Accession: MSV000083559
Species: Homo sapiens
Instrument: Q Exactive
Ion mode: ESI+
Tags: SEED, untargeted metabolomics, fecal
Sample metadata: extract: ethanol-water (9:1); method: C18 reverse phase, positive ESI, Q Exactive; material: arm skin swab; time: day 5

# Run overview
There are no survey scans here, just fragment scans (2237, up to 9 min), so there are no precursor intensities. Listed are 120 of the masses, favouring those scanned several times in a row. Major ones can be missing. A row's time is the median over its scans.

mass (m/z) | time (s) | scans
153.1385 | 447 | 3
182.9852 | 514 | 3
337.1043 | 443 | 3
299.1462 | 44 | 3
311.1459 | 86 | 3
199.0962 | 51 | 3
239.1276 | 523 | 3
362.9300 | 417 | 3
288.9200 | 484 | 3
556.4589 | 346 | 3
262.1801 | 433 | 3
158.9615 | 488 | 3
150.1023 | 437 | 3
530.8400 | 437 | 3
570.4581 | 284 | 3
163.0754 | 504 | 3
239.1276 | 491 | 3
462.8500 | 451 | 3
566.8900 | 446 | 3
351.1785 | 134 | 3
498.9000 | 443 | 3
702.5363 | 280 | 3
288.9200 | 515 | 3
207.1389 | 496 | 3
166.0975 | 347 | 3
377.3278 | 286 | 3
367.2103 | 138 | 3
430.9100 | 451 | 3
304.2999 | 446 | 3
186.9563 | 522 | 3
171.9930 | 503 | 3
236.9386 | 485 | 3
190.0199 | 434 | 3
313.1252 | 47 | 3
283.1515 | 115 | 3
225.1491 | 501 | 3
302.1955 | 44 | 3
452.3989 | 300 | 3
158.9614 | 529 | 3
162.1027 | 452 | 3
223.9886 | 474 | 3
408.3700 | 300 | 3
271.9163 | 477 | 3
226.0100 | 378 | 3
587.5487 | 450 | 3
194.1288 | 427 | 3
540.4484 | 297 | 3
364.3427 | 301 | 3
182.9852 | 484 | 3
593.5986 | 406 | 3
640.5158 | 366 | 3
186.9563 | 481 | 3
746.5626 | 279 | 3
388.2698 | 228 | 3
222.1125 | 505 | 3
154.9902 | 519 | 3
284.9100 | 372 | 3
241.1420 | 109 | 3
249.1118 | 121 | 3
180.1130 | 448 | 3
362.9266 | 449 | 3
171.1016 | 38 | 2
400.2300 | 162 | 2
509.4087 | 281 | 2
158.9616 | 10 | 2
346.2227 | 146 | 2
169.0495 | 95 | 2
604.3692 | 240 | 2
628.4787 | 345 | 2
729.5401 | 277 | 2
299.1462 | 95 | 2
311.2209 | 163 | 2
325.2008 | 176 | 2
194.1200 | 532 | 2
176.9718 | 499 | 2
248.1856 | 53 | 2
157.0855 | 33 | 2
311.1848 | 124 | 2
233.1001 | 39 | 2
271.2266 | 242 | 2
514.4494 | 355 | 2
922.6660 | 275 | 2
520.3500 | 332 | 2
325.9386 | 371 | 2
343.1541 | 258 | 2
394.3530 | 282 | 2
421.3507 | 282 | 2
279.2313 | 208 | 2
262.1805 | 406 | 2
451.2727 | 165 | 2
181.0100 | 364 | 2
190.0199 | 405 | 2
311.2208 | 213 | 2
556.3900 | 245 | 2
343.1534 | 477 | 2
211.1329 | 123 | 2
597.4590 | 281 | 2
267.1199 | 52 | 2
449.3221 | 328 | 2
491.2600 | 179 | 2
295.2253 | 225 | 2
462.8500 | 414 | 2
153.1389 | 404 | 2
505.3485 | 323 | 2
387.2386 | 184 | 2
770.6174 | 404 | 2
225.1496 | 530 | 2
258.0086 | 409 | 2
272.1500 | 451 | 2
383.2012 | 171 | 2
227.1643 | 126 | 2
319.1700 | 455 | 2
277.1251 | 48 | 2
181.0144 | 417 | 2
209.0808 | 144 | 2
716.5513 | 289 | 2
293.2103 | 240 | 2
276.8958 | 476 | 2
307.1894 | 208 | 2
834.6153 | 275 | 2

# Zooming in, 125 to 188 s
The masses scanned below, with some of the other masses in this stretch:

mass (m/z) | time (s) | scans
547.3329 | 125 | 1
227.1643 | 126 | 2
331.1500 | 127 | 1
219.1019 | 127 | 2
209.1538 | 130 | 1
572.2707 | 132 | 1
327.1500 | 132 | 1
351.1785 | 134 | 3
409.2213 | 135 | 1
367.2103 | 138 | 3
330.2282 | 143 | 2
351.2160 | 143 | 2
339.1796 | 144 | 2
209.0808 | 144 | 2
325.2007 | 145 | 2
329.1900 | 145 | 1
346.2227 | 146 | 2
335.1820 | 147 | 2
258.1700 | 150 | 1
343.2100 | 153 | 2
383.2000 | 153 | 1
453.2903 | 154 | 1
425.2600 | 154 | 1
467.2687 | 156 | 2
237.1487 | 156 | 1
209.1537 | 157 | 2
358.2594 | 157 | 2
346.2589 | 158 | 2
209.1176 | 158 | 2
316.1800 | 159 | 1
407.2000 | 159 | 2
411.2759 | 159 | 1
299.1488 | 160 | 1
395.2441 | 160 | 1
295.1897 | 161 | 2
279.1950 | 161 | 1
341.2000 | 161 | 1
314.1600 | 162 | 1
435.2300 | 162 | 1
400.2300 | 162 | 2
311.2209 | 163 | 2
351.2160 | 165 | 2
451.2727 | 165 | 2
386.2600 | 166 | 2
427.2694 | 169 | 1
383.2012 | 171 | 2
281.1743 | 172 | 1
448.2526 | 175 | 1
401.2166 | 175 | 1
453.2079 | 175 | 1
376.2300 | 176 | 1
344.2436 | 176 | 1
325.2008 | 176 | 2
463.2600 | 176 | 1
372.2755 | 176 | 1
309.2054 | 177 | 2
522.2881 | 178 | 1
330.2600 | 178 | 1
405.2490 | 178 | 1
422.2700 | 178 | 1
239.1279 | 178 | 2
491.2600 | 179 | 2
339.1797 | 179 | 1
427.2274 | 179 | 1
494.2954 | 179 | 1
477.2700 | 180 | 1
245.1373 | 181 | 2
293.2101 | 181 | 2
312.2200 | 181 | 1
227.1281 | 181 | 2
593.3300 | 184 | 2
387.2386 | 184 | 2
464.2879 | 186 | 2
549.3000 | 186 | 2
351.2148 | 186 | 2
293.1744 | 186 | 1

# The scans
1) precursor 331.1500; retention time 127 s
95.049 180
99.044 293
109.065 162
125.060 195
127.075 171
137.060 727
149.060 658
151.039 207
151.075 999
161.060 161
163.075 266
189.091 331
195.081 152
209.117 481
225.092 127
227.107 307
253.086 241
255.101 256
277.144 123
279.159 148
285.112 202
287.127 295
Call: Not annotated.

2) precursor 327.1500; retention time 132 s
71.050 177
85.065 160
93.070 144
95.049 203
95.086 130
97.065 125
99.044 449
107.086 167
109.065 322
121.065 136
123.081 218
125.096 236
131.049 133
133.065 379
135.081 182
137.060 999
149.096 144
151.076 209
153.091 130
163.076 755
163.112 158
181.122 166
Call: Fragments with one fitting formula: 107.086 C8H11+, 95.086 C7H11+, 93.070 C7H9+.

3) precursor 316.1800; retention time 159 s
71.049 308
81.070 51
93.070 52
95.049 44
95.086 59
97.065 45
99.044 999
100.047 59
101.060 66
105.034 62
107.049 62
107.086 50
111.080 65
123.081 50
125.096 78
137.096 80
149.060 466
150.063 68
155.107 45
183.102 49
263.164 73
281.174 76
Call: Fragments with one fitting formula: 107.086 C8H11+, 95.086 C7H11+, 93.070 C7H9+, 81.070 C6H9+.

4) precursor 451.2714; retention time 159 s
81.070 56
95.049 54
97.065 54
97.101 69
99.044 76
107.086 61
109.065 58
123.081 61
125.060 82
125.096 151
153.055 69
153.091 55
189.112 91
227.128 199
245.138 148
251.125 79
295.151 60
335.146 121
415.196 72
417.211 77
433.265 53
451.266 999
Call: Tentative composition C25H39O7+. A better scan would help confirm this. (p = 0.64).
Peak assignments: 81.070 C6H9+; 95.049 C6H7O+; 97.065 C6H9O+; 97.101 C7H13+; 99.044 C5H7O2+; 107.086 C8H11+; 109.065 C7H9O+; 125.060 C7H9O2+; 153.055 C8H9O3+; 153.091 C9H13O2+; 189.112 C9H17O4+; 227.128 C12H19O4+; 245.138 C12H21O5+; 451.266 C25H39O7+ precursor

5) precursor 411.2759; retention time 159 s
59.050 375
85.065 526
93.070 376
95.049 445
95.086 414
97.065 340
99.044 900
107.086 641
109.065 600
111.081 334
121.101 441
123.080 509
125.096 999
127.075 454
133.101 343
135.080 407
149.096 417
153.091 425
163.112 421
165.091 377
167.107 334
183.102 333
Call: Fragments with one fitting formula: 133.101 C10H13+, 107.086 C8H11+, 95.086 C7H11+, 93.070 C7H9+, 59.050 C3H7O+. Tentative formulas, best first: C23H39O6+, score 0.37. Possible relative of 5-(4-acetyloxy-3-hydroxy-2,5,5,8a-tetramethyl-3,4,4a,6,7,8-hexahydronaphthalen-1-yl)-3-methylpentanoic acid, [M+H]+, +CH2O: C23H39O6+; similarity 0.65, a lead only.

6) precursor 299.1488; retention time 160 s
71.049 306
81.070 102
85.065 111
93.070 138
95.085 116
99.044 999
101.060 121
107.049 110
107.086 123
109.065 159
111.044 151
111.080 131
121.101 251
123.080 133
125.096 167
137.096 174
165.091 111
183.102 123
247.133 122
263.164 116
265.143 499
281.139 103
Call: C15H23O6+; most likely C15H22O6 as [M+H]+. No structure assigned. (p = 0.72).
Peak assignments: 71.049 C4H7O+; 81.070 C6H9+; 85.065 C5H9O+; 93.070 C7H9+; 95.085 C7H11+; 99.044 C5H7O2+; 101.060 C5H9O2+; 107.049 C7H7O+; 107.086 C8H11+; 109.065 C7H9O+; 111.044 C6H7O2+; 111.080 C7H11O+; 137.096 C9H13O+; 165.091 C10H13O2+; 183.102 C10H15O3+; 281.139 C15H21O5+ (loss of H2O)

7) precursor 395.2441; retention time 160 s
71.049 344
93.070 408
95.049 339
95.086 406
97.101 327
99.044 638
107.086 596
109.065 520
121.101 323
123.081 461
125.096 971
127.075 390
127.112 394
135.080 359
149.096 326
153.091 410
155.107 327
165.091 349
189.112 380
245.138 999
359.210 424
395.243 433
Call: C22H35O6+; most likely C22H34O6 as [M+H]+. No structure assigned. A better scan would help confirm this. (p = 0.71).
Peak assignments: 71.049 C4H7O+; 93.070 C7H9+; 95.049 C6H7O+; 95.086 C7H11+; 97.101 C7H13+; 99.044 C5H7O2+; 107.086 C8H11+; 109.065 C7H9O+; 127.075 C7H11O2+; 127.112 C8H15O+; 135.080 C9H11O+; 149.096 C10H13O+; 153.091 C9H13O2+; 155.107 C9H15O2+; 165.091 C10H13O2+; 189.112 C9H17O4+; 245.138 C12H21O5+; 395.243 C22H35O6+ precursor

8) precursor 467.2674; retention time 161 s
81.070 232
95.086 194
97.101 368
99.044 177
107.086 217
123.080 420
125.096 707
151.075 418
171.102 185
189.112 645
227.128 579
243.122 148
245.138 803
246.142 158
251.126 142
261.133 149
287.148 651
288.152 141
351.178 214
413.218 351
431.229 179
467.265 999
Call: Tentative composition C21H40NO10+. What was isolated is the M+1 isotope of that ion. (p = 0.63)

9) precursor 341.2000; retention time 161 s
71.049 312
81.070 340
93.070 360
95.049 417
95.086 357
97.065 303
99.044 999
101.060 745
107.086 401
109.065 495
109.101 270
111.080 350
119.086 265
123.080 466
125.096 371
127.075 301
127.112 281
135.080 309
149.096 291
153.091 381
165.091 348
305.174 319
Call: Fragments with one fitting formula: 119.086 C9H11+, 109.101 C8H13+, 107.086 C8H11+, 95.086 C7H11+, 93.070 C7H9+, 81.070 C6H9+.

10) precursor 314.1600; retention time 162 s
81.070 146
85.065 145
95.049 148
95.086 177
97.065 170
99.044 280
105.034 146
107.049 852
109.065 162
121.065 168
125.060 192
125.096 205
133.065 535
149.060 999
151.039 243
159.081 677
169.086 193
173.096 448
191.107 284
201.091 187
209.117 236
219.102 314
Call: C15H24NO6+; most likely C15H20O6 as [M+NH4]+. No structure assigned. (p = 0.79).
Peak assignments: 81.070 C6H9+; 85.065 C5H9O+; 95.049 C6H7O+; 95.086 C7H11+; 97.065 C6H9O+; 99.044 C5H7O2+; 105.034 C7H5O+; 107.049 C7H7O+; 109.065 C7H9O+; 121.065 C8H9O+; 125.060 C7H9O2+; 133.065 C9H9O+; 149.060 C9H9O2+; 151.039 C8H7O3+; 159.081 C11H11O+; 169.086 C9H13O3+; 173.096 C12H13O+; 191.107 C12H15O2+; 201.091 C13H13O2+; 209.117 C12H17O3+; 219.102 C13H15O3+

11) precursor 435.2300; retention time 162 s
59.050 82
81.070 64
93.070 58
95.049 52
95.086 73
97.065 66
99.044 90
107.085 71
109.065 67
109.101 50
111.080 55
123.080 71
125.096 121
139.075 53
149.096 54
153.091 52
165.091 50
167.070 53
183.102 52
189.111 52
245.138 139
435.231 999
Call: Tentative composition C26H36KO3+. Another ion of the same compound would help confirm this. (p = 0.82).
Peak assignments: 59.050 C3H7O+; 81.070 C6H9+; 93.070 C7H9+; 95.049 C6H7O+; 95.086 C7H11+; 97.065 C6H9O+; 99.044 C5H7O2+; 107.085 C8H11+; 109.065 C7H9O+; 109.101 C8H13+; 111.080 C7H11O+; 139.075 C8H11O2+; 149.096 C10H13O+; 153.091 C9H13O2+; 165.091 C10H13O2+; 167.070 C9H11O3+; 183.102 C10H15O3+; 435.231 C26H36KO3+ precursor

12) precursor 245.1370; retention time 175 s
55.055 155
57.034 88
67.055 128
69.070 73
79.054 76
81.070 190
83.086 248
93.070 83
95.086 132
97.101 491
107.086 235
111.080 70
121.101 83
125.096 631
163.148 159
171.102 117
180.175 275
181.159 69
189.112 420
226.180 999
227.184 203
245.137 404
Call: Tentative composition C12H21O5+. (p = 0.67).
Peak assignments: 55.055 C4H7+; 57.034 C3H5O+; 67.055 C5H7+; 69.070 C5H9+; 79.054 C6H7+; 81.070 C6H9+; 83.086 C6H11+; 93.070 C7H9+; 95.086 C7H11+; 97.101 C7H13+; 107.086 C8H11+; 111.080 C7H11O+; 171.102 C9H15O3+ (loss of C3H6O2); 189.112 C9H17O4+ (loss of C3H4O); 245.137 C12H21O5+ precursor

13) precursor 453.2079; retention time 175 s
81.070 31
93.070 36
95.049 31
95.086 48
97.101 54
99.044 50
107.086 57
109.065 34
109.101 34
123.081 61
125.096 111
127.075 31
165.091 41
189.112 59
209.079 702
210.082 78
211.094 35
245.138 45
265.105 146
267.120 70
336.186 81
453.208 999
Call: C21H34NaO9+; most likely C21H34O9 as [M+Na]+. No structure assigned. (p = 0.87).
Peak assignments: 81.070 C6H9+; 93.070 C7H9+; 95.049 C6H7O+; 95.086 C7H11+; 97.101 C7H13+; 99.044 C5H7O2+; 107.086 C8H11+; 109.065 C7H9O+; 109.101 C8H13+; 127.075 C7H11O2+; 165.091 C10H13O2+; 189.112 C9H17O4+; 209.079 C9H14NaO4+; 211.094 C9H16NaO4+; 265.105 C12H18NaO5+; 267.120 C12H20NaO5+; 453.208 C21H34NaO9+ precursor

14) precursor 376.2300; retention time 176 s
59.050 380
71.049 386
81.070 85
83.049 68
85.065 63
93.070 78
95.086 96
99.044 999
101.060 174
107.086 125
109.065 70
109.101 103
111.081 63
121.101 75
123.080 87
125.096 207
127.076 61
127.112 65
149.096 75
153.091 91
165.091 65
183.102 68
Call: C18H34NO7+; most likely C18H30O7 as [M+NH4]+. No structure assigned. A better scan would help confirm this. (p = 0.75).
Peak assignments: 59.050 C3H7O+; 71.049 C4H7O+; 81.070 C6H9+; 83.049 C5H7O+; 85.065 C5H9O+; 93.070 C7H9+; 95.086 C7H11+; 99.044 C5H7O2+; 101.060 C5H9O2+; 107.086 C8H11+; 109.065 C7H9O+; 109.101 C8H13+; 111.081 C7H11O+; 127.076 C7H11O2+; 127.112 C8H15O+; 149.096 C10H13O+; 153.091 C9H13O2+; 165.091 C10H13O2+; 183.102 C10H15O3+

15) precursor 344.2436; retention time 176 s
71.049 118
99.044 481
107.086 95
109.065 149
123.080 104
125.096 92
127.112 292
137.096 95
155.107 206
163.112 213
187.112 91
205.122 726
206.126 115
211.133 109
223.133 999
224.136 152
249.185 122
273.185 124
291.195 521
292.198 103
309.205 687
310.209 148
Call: C18H34NO5+; most likely C18H30O5 as [M+NH4]+. No structure assigned. (p = 0.90).
Peak assignments: 71.049 C4H7O+; 99.044 C5H7O2+; 107.086 C8H11+; 109.065 C7H9O+; 127.112 C8H15O+; 137.096 C9H13O+; 155.107 C9H15O2+; 163.112 C11H15O+; 187.112 C13H15O+; 211.133 C12H19O3+; 249.185 C16H25O2+; 273.185 C18H25O2+; 291.195 C18H27O3+ (loss of 2 H2O + NH3); 309.205 C18H29O4+ (loss of H2O + NH3)

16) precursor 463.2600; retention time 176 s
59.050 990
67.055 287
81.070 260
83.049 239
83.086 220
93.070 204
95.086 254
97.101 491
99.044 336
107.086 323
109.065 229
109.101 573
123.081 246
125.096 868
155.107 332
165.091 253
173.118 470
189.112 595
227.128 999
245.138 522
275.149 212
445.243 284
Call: Fragments with one fitting formula: 109.101 C8H13+, 107.086 C8H11+, 97.101 C7H13+, 95.086 C7H11+, 93.070 C7H9+, 83.086 C6H11+, 81.070 C6H9+, 67.055 C5H7+, 59.050 C3H7O+. Tentative formulas, best first: C26H40O5P+, score 0.18.

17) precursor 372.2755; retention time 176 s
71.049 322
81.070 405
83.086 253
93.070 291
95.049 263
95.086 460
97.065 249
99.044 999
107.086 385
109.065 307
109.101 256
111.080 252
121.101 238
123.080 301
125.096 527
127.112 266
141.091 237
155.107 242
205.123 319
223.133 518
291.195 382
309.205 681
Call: C20H38NO5+; most likely C20H34O5 as [M+NH4]+. No structure assigned. A better scan would help confirm this. (p = 0.77).
Peak assignments: 71.049 C4H7O+; 81.070 C6H9+; 83.086 C6H11+; 93.070 C7H9+; 95.049 C6H7O+; 95.086 C7H11+; 97.065 C6H9O+; 99.044 C5H7O2+; 107.086 C8H11+; 109.065 C7H9O+; 109.101 C8H13+; 111.080 C7H11O+; 127.112 C8H15O+; 141.091 C8H13O2+; 155.107 C9H15O2+; 291.195 C18H27O3+; 309.205 C18H29O4+

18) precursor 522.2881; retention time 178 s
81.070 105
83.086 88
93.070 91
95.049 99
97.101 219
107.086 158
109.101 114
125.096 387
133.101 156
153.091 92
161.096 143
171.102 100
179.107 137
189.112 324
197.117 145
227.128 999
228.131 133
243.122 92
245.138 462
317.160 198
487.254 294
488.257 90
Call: Tentative composition C24H44NO11+.
Peak assignments: 81.070 C6H9+; 83.086 C6H11+; 93.070 C7H9+; 95.049 C6H7O+; 97.101 C7H13+; 107.086 C8H11+; 109.101 C8H13+; 133.101 C10H13+; 153.091 C9H13O2+; 161.096 C11H13O+; 171.102 C9H15O3+; 179.107 C11H15O2+; 189.112 C9H17O4+; 197.117 C11H17O3+; 227.128 C12H19O4+; 243.122 C12H19O5+; 245.138 C12H21O5+; 317.160 C15H25O7+; 487.254 C24H39O10+ (loss of H2O + NH3)

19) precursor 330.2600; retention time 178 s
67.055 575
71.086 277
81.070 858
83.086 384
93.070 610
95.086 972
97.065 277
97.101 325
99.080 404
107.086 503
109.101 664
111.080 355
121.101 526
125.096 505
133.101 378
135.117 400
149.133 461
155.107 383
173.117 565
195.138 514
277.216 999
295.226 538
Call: Fragments with one fitting formula: 109.101 C8H13+, 107.086 C8H11+, 97.101 C7H13+, 95.086 C7H11+, 93.070 C7H9+, 83.086 C6H11+, 81.070 C6H9+, 71.086 C5H11+, 67.055 C5H7+.

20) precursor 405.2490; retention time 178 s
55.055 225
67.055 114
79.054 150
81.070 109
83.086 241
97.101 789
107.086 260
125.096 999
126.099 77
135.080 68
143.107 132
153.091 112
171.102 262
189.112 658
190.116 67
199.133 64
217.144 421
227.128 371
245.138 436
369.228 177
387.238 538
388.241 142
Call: Tentative composition C20H37O8+.
Peak assignments: 55.055 C4H7+; 67.055 C5H7+; 79.054 C6H7+; 81.070 C6H9+; 83.086 C6H11+; 97.101 C7H13+; 107.086 C8H11+; 135.080 C9H11O+; 143.107 C8H15O2+; 153.091 C9H13O2+; 171.102 C9H15O3+; 189.112 C9H17O4+; 199.133 C11H19O3+; 217.144 C11H21O4+; 227.128 C12H19O4+; 245.138 C12H21O5+; 369.228 C20H33O6+ (loss of 2 H2O); 387.238 C20H35O7+ (loss of H2O)

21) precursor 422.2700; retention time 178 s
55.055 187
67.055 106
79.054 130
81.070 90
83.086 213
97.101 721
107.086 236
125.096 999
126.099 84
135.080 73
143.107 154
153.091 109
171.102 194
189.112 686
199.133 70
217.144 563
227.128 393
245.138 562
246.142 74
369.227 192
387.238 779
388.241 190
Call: Fragments with one fitting formula: 107.086 C8H11+, 97.101 C7H13+, 83.086 C6H11+, 81.070 C6H9+, 79.054 C6H7+, 67.055 C5H7+, 55.055 C4H7+.

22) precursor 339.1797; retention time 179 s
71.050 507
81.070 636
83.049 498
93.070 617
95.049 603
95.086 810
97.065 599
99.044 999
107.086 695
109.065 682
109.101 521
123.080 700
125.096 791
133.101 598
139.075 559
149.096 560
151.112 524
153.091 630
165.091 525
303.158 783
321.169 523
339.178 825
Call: C18H27O6+; most likely C18H26O6 as [M+H]+. No structure assigned. A better scan would help confirm this. (p = 0.73).
Peak assignments: 71.050 C4H7O+; 81.070 C6H9+; 83.049 C5H7O+; 93.070 C7H9+; 95.049 C6H7O+; 95.086 C7H11+; 97.065 C6H9O+; 99.044 C5H7O2+; 107.086 C8H11+; 109.065 C7H9O+; 109.101 C8H13+; 133.101 C10H13+; 139.075 C8H11O2+; 149.096 C10H13O+; 151.112 C10H15O+; 153.091 C9H13O2+; 165.091 C10H13O2+; 303.158 C18H23O4+ (loss of 2 H2O); 321.169 C18H25O5+ (loss of H2O); 339.178 C18H27O6+ precursor

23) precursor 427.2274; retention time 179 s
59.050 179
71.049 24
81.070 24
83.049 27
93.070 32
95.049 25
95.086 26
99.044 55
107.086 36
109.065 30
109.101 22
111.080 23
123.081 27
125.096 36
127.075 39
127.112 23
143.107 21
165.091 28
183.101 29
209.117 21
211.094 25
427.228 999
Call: C20H36NaO8+; most likely C20H36O8 as [M+Na]+. No structure assigned. (p = 0.87).
Peak assignments: 59.050 C3H7O+; 71.049 C4H7O+; 81.070 C6H9+; 83.049 C5H7O+; 93.070 C7H9+; 95.049 C6H7O+; 95.086 C7H11+; 99.044 C5H7O2+; 107.086 C8H11+; 109.065 C7H9O+; 109.101 C8H13+; 111.080 C7H11O+; 127.075 C7H11O2+; 127.112 C8H15O+; 143.107 C8H15O2+; 165.091 C10H13O2+; 183.101 C10H15O3+; 209.117 C12H17O3+; 211.094 C9H16NaO4+; 427.228 C20H36NaO8+ precursor

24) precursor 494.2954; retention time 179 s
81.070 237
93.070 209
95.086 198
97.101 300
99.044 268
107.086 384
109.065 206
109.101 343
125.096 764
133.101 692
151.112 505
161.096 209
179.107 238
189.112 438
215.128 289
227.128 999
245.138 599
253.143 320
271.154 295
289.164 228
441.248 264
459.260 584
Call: Tentative composition C23H44NO10+.
Peak assignments: 81.070 C6H9+; 93.070 C7H9+; 95.086 C7H11+; 97.101 C7H13+; 99.044 C5H7O2+; 107.086 C8H11+; 109.065 C7H9O+; 109.101 C8H13+; 133.101 C10H13+; 151.112 C10H15O+; 161.096 C11H13O+; 179.107 C11H15O2+; 189.112 C9H17O4+; 215.128 C11H19O4+; 227.128 C12H19O4+; 245.138 C12H21O5+; 253.143 C14H21O4+; 271.154 C14H23O5+; 289.164 C14H25O6+; 441.248 C23H37O8+ (loss of 2 H2O + NH3); 459.260 C23H39O9+ (loss of H2O + NH3)

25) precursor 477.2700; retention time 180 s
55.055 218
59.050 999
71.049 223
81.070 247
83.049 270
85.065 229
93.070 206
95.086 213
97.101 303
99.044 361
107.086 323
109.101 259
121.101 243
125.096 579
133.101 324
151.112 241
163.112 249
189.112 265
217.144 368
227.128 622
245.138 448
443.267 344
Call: Tentative formulas, best first: C23H41O10+, score 0.82; C24H37N4O6+, score 0.10. If right, neutral C23H40O10, [M+H]+. Under C23H41O10+: fragment formulas: 245.138 C12H21O5+, 227.128 C12H19O4+, 217.144 C11H21O4+, 189.112 C9H17O4+, 163.112 C11H15O+, 151.112 C10H15O+, 133.101 C10H13+, 109.101 C8H13+, 107.086 C8H11+, 99.044 C5H7O2+, 97.101 C7H13+, 95.086 C7H11+, 93.070 C7H9+, 85.065 C5H9O+, 83.049 C5H7O+, 81.070 C6H9+, 71.049 C4H7O+, 59.050 C3H7O+, 55.055 C4H7+.

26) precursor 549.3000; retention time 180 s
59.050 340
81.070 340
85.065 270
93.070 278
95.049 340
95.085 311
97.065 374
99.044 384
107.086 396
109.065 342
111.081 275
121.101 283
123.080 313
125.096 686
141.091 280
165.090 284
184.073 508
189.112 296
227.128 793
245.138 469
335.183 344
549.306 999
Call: Fragments with one fitting formula: 107.086 C8H11+, 95.085 C7H11+, 93.070 C7H9+, 81.070 C6H9+, 59.050 C3H7O+.

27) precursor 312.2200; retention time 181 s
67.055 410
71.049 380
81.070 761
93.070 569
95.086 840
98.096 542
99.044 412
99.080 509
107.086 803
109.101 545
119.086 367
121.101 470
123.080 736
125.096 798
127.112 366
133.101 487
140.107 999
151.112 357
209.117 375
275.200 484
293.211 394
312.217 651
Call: Tentative composition C17H30NO4+. (p = 0.77).
Peak assignments: 67.055 C5H7+; 71.049 C4H7O+; 81.070 C6H9+; 93.070 C7H9+; 95.086 C7H11+; 98.096 C6H12N+; 99.044 C5H7O2+; 99.080 C6H11O+; 107.086 C8H11+; 109.101 C8H13+; 119.086 C9H11+; 127.112 C8H15O+; 133.101 C10H13+; 140.107 C8H14NO+; 151.112 C10H15O+; 209.117 C12H17O3+; 312.217 C17H30NO4+ precursor

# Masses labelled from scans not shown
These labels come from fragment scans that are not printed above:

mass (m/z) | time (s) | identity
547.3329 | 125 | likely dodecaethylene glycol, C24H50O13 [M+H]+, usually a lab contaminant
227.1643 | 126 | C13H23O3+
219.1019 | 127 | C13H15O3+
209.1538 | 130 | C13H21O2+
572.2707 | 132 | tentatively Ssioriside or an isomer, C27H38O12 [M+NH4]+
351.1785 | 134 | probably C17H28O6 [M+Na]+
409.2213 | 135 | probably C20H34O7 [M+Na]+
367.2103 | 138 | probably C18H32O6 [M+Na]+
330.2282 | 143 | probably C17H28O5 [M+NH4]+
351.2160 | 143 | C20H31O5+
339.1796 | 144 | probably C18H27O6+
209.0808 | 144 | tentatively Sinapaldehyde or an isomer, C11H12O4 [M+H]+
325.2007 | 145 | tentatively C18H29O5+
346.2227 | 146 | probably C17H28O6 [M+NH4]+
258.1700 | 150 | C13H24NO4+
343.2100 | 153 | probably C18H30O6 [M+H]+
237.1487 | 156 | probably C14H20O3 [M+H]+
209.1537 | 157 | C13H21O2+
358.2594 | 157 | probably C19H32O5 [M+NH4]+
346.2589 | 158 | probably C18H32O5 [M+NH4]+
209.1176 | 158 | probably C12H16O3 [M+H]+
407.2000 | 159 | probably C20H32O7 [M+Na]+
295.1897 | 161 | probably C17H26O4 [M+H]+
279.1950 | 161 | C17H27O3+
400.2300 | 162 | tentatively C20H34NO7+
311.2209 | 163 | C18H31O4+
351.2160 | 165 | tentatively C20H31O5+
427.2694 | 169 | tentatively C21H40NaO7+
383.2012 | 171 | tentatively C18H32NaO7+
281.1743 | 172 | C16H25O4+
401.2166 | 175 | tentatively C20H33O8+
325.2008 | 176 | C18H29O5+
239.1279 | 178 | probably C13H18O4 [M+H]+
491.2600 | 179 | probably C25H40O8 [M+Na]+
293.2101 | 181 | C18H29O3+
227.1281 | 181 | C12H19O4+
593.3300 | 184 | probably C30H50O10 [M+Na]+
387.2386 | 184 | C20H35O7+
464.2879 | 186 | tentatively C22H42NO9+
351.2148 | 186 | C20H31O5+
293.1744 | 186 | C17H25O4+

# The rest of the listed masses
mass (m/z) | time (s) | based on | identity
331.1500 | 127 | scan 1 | not assigned
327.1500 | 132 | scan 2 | not assigned
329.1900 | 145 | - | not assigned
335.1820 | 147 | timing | probably [M+Na]+ of the molecule that gives 330.2282 (C17H28O5)
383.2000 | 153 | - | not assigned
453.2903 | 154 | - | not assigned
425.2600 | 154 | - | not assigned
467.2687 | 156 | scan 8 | perhaps an isotope peak of C21H40NO10+
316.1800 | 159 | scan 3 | not assigned
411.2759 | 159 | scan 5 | not assigned
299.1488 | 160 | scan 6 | probably C15H22O6 [M+H]+
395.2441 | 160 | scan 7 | probably C22H34O6 [M+H]+
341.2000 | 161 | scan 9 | not assigned
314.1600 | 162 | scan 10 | probably C15H20O6 [M+NH4]+
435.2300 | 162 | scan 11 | tentatively C26H36KO3+
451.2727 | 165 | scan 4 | tentatively C25H39O7+
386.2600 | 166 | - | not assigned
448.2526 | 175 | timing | probably [M+NH4]+ of the molecule that gives 453.2079 (C21H34O9)
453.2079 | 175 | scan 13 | probably C21H34O9 [M+Na]+
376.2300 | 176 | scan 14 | probably C18H30O7 [M+NH4]+
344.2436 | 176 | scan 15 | probably C18H30O5 [M+NH4]+
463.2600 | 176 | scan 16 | not assigned
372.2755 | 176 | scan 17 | probably C20H34O5 [M+NH4]+
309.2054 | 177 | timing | probably [M+H-H2O]+ of the molecule that gives 344.2436 (C18H30O5)
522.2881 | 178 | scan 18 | tentatively C24H44NO11+
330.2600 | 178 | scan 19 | not assigned
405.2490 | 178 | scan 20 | tentatively C20H37O8+
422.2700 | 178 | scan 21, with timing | probably [M+NH4]+ of the molecule that gives 427.2274 (C20H36O8)
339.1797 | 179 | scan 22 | probably C18H26O6 [M+H]+
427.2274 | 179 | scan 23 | probably C20H36O8 [M+Na]+
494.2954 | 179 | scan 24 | tentatively C23H44NO10+
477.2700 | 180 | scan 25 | not assigned
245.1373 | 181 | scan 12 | tentatively C12H21O5+
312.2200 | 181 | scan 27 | tentatively C17H30NO4+
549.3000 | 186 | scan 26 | not assigned

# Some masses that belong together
- At 143 s, 2 masses probably come from one molecule, C17H28O5: 330.2282 [M+NH4]+ and 335.1820 [M+Na]+.
- At 175 s, 2 masses probably come from one molecule, C21H34O9: 453.2079 [M+Na]+ and 448.2526 [M+NH4]+.
- At 176 s, 2 masses probably come from one molecule, C18H30O5: 344.2436 [M+NH4]+ and 309.2054 [M+H-H2O]+.
- At 179 s, 2 masses probably come from one molecule, C20H36O8: 427.2274 [M+Na]+ and 422.2700 [M+NH4]+.